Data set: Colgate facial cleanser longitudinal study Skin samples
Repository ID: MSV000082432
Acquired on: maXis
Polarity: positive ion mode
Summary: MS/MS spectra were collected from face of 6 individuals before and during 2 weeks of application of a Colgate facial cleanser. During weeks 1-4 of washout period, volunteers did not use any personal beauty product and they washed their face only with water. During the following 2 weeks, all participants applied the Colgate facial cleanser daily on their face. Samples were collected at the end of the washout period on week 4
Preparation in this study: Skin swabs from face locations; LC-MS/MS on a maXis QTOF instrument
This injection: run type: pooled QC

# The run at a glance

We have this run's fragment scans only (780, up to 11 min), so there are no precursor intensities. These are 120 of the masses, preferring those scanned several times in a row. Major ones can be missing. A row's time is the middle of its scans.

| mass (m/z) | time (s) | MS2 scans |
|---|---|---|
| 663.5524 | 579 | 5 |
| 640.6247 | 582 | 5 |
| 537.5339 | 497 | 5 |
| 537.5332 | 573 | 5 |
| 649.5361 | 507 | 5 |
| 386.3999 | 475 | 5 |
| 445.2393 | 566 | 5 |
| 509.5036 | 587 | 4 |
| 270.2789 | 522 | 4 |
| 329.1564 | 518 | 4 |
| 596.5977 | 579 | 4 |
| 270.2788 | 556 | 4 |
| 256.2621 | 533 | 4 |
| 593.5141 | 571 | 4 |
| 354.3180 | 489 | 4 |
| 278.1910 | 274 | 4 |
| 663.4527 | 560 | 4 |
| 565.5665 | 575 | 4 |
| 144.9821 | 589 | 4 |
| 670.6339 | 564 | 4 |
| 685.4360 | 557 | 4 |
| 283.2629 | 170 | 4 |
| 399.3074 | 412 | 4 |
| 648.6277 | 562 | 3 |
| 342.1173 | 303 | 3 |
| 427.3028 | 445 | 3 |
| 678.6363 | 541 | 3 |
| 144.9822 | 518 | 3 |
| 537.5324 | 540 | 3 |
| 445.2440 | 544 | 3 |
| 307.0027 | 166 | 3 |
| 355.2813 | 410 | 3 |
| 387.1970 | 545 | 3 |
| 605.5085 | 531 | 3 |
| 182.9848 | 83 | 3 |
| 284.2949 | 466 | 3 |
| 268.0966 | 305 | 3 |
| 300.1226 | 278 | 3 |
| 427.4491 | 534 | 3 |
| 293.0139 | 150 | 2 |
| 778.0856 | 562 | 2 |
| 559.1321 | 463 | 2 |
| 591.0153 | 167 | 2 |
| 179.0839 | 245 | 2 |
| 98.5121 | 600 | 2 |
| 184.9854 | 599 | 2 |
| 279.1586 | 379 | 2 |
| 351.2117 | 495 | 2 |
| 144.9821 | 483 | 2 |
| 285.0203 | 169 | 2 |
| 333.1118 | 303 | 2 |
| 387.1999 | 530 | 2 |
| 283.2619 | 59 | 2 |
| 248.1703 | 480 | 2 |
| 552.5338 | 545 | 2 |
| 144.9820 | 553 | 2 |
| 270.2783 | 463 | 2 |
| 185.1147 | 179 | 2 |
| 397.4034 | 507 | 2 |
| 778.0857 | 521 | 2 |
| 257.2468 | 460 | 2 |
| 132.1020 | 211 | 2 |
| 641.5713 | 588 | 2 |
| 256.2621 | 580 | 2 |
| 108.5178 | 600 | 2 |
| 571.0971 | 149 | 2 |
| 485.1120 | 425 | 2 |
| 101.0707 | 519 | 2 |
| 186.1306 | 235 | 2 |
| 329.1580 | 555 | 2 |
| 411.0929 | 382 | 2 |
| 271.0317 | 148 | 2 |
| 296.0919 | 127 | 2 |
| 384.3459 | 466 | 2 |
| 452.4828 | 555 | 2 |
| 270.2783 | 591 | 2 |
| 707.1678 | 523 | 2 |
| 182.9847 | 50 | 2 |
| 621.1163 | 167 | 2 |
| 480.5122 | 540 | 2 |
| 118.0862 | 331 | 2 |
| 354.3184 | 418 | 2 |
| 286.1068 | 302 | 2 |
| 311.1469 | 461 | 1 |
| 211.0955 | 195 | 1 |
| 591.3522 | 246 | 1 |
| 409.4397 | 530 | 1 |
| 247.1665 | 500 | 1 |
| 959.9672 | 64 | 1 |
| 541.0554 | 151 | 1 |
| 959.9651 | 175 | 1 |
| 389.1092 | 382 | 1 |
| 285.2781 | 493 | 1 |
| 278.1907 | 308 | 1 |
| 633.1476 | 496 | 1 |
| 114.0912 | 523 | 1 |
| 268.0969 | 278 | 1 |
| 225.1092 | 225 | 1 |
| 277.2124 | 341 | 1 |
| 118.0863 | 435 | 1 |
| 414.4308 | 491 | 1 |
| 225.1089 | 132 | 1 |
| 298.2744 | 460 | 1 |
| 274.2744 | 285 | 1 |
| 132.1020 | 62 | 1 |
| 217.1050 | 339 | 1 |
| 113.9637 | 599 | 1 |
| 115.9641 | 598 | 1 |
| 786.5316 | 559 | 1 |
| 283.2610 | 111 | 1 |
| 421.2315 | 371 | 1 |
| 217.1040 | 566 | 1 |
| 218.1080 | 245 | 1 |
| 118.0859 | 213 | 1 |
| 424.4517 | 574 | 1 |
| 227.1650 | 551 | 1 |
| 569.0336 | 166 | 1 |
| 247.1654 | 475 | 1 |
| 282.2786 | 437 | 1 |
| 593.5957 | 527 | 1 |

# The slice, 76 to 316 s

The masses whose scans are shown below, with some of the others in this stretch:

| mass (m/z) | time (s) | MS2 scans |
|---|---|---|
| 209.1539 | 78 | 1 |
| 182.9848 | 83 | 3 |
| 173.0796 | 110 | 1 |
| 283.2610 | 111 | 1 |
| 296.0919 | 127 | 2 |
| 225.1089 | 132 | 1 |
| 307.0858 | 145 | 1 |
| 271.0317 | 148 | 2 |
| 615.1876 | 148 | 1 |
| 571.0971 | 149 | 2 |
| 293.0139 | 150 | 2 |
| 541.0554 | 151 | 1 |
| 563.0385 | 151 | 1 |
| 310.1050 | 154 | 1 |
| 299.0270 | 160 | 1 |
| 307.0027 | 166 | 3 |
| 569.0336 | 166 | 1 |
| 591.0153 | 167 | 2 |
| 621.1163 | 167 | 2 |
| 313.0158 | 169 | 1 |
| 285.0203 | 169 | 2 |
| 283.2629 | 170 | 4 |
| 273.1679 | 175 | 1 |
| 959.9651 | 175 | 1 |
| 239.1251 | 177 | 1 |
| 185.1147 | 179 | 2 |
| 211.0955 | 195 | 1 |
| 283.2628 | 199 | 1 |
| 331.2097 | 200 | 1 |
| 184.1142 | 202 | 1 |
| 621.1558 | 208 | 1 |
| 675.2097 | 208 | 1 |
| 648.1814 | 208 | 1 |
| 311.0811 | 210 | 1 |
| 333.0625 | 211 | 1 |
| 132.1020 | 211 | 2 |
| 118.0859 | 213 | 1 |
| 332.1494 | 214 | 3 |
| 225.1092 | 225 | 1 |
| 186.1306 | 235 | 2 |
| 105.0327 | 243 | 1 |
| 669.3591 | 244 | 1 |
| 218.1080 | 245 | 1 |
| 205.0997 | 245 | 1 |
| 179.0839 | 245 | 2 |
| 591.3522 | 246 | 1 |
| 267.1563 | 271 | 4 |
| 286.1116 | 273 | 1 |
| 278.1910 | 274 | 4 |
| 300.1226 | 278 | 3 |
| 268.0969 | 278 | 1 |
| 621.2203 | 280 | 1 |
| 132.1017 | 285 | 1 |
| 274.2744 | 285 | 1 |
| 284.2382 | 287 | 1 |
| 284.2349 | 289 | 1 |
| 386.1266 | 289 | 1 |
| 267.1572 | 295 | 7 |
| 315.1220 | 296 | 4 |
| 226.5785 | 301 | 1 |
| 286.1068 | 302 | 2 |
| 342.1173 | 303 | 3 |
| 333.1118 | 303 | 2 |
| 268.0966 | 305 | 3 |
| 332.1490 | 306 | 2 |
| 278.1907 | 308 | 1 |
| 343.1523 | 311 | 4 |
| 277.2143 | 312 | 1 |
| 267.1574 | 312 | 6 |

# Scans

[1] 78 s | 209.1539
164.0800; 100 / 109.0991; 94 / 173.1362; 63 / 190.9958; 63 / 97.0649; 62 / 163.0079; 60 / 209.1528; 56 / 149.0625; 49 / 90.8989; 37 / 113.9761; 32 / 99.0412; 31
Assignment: Ion formula probably C13H21O2+. The call may need more than this one scan.

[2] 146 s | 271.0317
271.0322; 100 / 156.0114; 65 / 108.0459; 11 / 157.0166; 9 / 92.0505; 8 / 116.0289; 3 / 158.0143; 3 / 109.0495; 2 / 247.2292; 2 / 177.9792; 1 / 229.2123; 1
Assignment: [M+H]+ of sulfamethizole (C9H10N4O2S2); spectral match. Cc1nnc(NS(=O)(=O)c2ccc(N)cc2)s1. (Benzenoids > Benzene and substituted derivatives).
Annotated peaks:
271.0322 C9H11N4O2S2+ precursor
156.0114 C6H6NO2S+
92.0505 C6H6N+

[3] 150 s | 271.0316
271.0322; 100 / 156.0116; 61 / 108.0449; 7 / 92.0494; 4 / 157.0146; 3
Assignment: [M+H]+, C9H10N4O2S2, Cc1nnc(NS(=O)(=O)c2ccc(N)cc2)s1, sulfamethizole [level 2]. Belongs to Benzene and substituted derivatives.
Annotated peaks:
271.0322 C9H11N4O2S2+ precursor
156.0116 C6H6NO2S+
108.0449 C6H6NO+
92.0494 C6H6N+

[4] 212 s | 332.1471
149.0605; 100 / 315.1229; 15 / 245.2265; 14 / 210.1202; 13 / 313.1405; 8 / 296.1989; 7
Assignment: The ion is C18H22NO5+.
Annotated peaks:
315.1229 C18H19O5+
149.0605 C9H9O2+

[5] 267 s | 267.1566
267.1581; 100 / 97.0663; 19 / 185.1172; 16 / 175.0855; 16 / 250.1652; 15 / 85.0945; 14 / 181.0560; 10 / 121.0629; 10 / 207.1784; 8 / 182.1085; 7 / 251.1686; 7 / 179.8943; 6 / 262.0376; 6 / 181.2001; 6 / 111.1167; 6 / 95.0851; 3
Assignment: Ion formula probably C13H24NaO4+. This scan alone may not settle the call.

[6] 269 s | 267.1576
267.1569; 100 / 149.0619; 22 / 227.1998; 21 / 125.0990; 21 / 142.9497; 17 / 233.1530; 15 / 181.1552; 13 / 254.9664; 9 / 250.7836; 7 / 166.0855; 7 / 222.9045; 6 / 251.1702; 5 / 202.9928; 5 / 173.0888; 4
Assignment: Ion formula probably C15H23O4+. This scan alone may not settle the call.

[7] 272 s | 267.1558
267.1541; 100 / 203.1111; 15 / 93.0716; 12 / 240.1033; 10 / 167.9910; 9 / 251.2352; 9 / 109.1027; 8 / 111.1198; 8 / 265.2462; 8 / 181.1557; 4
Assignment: Ion formula probably C13H24NaO4+. This scan alone may not settle the call.

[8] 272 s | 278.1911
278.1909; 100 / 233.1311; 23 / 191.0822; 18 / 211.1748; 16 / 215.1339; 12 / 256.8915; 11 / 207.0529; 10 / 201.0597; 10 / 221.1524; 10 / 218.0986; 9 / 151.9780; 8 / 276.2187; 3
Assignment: The ion is C20H24N+. This scan alone may not settle the call.

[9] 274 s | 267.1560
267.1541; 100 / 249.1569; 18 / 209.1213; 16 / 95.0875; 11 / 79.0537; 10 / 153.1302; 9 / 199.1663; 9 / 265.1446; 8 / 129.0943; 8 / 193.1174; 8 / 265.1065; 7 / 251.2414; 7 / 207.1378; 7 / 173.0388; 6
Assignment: Ion formula probably C13H24NaO4+. This scan alone may not settle the call.

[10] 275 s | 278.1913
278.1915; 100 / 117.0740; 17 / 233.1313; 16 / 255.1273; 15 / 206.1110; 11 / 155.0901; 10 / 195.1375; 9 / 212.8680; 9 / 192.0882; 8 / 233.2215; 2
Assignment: The ion is C20H24N+. This scan alone may not settle the call.

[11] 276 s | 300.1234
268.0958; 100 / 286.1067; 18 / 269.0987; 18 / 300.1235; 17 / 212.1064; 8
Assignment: C17H18NO4+; most likely C17H17NO4 as [M+H]+. No structure assigned.
Possible structures for C17H17NO4 [M+H]+ (probability):
COC(=O)c1cc2cc3c4c(c2oc1=O)CCCN4CCC3 (in silico), p=0.20
not listed, p=0.80
Annotated peaks:
300.1235 C17H18NO4+ precursor
286.1067 C16H16NO4+
268.0958 C16H14NO3+
212.1064 C14H14NO+

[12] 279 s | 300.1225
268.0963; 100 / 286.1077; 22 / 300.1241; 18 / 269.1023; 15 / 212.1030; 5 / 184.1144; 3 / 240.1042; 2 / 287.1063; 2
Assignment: C17H18NO4+; most likely C17H17NO4 as [M+H]+. No structure assigned. Likely class: Coumarins and derivatives.
Possible structures for C17H17NO4 [M+H]+ (probability):
COC(=O)c1cc2cc3c4c(c2oc1=O)CCCN4CCC3 (in silico), p=0.20
not listed, p=0.80
Annotated peaks:
300.1241 C17H18NO4+ precursor
286.1077 C16H16NO4+
268.0963 C16H14NO3+

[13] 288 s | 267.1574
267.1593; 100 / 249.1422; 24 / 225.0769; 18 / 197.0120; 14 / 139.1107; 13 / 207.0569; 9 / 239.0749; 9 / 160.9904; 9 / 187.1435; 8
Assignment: Ion formula probably C15H23O4+. This scan alone may not settle the call.

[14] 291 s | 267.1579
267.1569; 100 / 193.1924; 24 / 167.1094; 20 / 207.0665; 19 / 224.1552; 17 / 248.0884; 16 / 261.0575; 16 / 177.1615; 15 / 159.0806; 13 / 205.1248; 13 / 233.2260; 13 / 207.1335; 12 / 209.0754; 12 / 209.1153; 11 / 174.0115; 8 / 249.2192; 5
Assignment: Ion formula probably C15H23O4+. This scan alone may not settle the call. Much of the strong signal is not assigned to this ion.

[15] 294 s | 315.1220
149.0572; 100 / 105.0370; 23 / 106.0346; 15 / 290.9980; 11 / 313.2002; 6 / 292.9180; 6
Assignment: The ion is C18H19O5+. This scan alone may not settle the call. Much of the strong signal is not assigned to this ion.

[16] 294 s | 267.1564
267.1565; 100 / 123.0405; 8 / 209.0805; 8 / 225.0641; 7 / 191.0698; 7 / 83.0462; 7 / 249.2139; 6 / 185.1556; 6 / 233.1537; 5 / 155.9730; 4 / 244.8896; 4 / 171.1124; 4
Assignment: The ion is C13H24NaO4+. This scan alone may not settle the call.

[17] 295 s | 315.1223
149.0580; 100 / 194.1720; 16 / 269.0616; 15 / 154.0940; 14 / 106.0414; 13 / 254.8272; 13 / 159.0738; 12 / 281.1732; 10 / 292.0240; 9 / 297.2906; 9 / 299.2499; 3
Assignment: Ion formula probably C18H19O5+. Much of the strong signal is not assigned to this ion.

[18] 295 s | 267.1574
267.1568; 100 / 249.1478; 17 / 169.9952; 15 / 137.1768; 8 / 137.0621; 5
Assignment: Ion formula probably C13H24NaO4+. This scan alone may not settle the call.

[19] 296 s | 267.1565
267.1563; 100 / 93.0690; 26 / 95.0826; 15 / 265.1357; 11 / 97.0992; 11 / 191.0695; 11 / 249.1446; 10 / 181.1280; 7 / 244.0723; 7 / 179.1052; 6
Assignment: Ion formula probably C13H24NaO4+.
Annotated peaks:
267.1563 C13H24NaO4+ precursor
249.1446 C13H22NaO3+
93.0690 C7H9+

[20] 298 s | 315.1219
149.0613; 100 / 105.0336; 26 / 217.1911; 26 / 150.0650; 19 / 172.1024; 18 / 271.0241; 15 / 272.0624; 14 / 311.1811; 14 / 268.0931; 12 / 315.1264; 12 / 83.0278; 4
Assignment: Ion formula probably C18H19O5+. This scan alone may not settle the call. Much of the strong signal is not assigned to this ion.

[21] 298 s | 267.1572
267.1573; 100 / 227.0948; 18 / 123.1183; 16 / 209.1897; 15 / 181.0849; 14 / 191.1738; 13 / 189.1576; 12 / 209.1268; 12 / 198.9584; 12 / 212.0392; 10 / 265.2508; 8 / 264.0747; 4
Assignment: The ion is C15H23O4+. This scan alone may not settle the call.

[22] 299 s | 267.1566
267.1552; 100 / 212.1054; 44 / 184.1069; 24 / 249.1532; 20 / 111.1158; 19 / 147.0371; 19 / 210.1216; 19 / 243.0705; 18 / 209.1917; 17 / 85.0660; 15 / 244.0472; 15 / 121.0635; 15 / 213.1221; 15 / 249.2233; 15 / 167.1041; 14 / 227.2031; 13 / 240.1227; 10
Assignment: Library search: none. No formula scored well. Fragments with one fitting formula: 111.1158 C8H15+, 85.0660 C5H9O+.

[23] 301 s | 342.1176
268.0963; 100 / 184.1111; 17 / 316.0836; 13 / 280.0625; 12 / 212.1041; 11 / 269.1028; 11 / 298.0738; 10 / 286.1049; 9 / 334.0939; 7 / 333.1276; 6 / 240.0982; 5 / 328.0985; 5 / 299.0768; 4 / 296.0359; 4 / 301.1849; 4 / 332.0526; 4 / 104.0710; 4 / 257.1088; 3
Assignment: Reads as metal adduct ion.

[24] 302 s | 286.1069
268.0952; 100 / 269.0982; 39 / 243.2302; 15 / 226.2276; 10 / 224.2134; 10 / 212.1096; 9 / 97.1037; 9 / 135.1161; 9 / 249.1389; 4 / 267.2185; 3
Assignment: Ion formula probably C16H16NO4+. This scan alone may not settle the call.
Possible structures for C16H15NO4 [M+H]+ (probability):
Coumarin 343, O=C(O)c1cc2cc3c4c(c2oc1=O)CCCN4CCC3, p=0.11
not listed, p=0.89
Annotated peaks:
268.0952 C16H14NO3+

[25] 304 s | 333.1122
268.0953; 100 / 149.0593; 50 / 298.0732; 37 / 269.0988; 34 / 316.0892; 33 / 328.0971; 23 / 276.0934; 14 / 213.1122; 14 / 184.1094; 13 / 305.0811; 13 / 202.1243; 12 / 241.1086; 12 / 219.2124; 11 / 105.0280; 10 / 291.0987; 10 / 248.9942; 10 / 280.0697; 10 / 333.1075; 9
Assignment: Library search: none. Formula candidates: C13H21N2O6S+ 0.11. Mass differences fit C2H4 to 305.0811.

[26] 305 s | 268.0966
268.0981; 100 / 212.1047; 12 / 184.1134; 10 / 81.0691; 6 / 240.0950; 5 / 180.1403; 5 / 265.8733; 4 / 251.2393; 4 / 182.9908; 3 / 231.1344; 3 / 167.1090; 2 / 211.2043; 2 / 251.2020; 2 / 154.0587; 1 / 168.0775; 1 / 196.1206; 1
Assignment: Ion formula probably C16H14NO3+.

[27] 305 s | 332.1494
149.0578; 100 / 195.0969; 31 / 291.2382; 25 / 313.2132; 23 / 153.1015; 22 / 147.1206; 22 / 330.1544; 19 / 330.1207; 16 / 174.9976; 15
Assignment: Ion formula probably C18H22NO5+. Much of the strong signal is not assigned to this ion.

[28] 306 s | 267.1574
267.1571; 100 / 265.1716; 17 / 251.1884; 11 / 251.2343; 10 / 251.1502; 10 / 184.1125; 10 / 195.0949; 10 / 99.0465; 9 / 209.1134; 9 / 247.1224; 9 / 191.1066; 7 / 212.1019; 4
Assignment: Ion formula probably C15H23O4+. This scan alone may not settle the call.

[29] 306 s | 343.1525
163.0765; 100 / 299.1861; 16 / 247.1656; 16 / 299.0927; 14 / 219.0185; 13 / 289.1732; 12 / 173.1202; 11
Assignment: Ion formula probably C20H23O5+. This scan alone may not settle the call.

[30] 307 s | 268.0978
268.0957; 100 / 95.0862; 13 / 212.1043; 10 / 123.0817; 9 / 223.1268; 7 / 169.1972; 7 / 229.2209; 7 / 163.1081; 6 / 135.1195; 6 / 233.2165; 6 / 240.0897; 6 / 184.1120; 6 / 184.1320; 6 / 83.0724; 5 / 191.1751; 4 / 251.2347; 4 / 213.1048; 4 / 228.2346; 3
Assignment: Ion formula probably C16H14NO3+. This scan alone may not settle the call.

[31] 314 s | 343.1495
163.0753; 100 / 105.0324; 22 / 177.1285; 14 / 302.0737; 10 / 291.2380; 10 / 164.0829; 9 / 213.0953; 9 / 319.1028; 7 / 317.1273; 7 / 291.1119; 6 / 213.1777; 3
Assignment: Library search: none. Formula candidates: C15H23N2O7+ 0.15.

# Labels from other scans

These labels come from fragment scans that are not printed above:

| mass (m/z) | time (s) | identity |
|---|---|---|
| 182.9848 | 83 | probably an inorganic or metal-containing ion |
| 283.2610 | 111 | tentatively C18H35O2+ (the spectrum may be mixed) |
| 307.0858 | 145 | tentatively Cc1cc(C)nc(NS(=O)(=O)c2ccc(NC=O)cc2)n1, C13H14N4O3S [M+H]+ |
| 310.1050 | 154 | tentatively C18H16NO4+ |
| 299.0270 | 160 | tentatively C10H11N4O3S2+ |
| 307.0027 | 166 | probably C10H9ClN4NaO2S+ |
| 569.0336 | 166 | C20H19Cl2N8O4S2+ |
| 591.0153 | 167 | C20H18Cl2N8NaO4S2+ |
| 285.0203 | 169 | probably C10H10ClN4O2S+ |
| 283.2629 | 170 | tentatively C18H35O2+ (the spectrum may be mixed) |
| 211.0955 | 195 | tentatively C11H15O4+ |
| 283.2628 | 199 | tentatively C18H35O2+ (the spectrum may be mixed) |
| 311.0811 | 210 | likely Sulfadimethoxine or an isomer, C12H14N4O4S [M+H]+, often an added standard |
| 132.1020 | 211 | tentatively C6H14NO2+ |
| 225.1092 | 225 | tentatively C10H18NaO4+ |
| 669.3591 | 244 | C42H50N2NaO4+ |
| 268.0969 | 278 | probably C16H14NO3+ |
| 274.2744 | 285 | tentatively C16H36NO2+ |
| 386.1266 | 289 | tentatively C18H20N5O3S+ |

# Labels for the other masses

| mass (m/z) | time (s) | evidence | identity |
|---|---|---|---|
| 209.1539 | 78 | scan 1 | tentatively C13H21O2+ |
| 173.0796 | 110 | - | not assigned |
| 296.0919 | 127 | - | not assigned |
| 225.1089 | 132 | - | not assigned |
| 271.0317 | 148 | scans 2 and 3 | putatively sulfamethizole, C9H10N4O2S2 [M+H]+, often an added standard |
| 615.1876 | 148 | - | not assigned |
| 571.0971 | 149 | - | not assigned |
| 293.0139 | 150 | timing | probably [M+Na]+ of the molecule that gives 271.0317 (putatively sulfamethizole), often an added standard |
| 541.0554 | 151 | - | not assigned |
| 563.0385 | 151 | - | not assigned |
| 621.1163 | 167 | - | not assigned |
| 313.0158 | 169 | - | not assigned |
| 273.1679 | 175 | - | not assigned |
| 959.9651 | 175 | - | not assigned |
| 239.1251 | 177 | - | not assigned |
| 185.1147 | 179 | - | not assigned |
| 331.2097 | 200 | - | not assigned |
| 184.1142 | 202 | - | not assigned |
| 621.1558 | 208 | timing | probably [2M+H]+ of the molecule that gives 311.0811 (likely Sulfadimethoxine or an isomer), often an added standard |
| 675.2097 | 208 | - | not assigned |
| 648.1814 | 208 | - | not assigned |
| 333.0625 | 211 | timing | probably [M+Na]+ of the molecule that gives 311.0811 (likely Sulfadimethoxine or an isomer), often an added standard |
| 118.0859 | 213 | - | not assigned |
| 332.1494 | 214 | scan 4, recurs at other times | C18H22NO5+ (perhaps background, or a peak's tail) |
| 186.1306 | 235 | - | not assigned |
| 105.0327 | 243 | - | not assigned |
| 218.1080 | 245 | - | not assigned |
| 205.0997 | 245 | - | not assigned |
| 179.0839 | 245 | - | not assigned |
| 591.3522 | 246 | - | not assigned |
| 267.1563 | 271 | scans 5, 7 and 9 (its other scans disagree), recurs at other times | tentatively C13H24NaO4+ (perhaps background, or a peak's tail) |
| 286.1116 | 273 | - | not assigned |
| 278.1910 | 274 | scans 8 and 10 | probably C20H24N+ |
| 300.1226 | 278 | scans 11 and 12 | probably C17H17NO4 [M+H]+ |
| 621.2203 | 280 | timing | probably [2M+Na]+ of the molecule that gives 300.1226 (C17H17NO4) |
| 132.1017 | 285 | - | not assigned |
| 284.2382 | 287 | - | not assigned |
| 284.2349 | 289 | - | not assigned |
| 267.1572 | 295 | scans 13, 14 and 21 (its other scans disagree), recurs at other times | tentatively C15H23O4+ (perhaps background, or a peak's tail) |
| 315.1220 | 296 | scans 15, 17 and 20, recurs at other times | probably C18H19O5+ (the spectrum may be mixed) (perhaps background, or a peak's tail) |
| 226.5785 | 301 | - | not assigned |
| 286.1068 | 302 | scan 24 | tentatively C16H16NO4+ |
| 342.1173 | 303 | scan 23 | probably a metal adduct ion |
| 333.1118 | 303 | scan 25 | not assigned |
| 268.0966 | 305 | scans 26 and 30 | tentatively C16H14NO3+ |
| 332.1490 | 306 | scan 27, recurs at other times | tentatively C18H22NO5+ (the spectrum may be mixed) (perhaps background, or a peak's tail) |
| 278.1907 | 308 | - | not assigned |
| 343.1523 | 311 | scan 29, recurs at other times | tentatively C20H23O5+ (perhaps background, or a peak's tail) |
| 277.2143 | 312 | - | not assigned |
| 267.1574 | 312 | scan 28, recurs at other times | tentatively C15H23O4+ (perhaps background, or a peak's tail) |

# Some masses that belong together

- At 148 s, 2 masses probably come from one molecule, putatively sulfamethizole (C9H10N4O2S2), often an added standard: 271.0317 [M+H]+ and 293.0139 [M+Na]+.
- At 210 s, 3 masses probably come from one molecule, likely Sulfadimethoxine or an isomer (C12H14N4O4S), often an added standard: 311.0811 [M+H]+, 333.0625 [M+Na]+ and 621.1558 [2M+H]+.
- At 278 s, 2 masses probably come from one molecule, C17H17NO4: 300.1226 [M+H]+ and 621.2203 [2M+Na]+.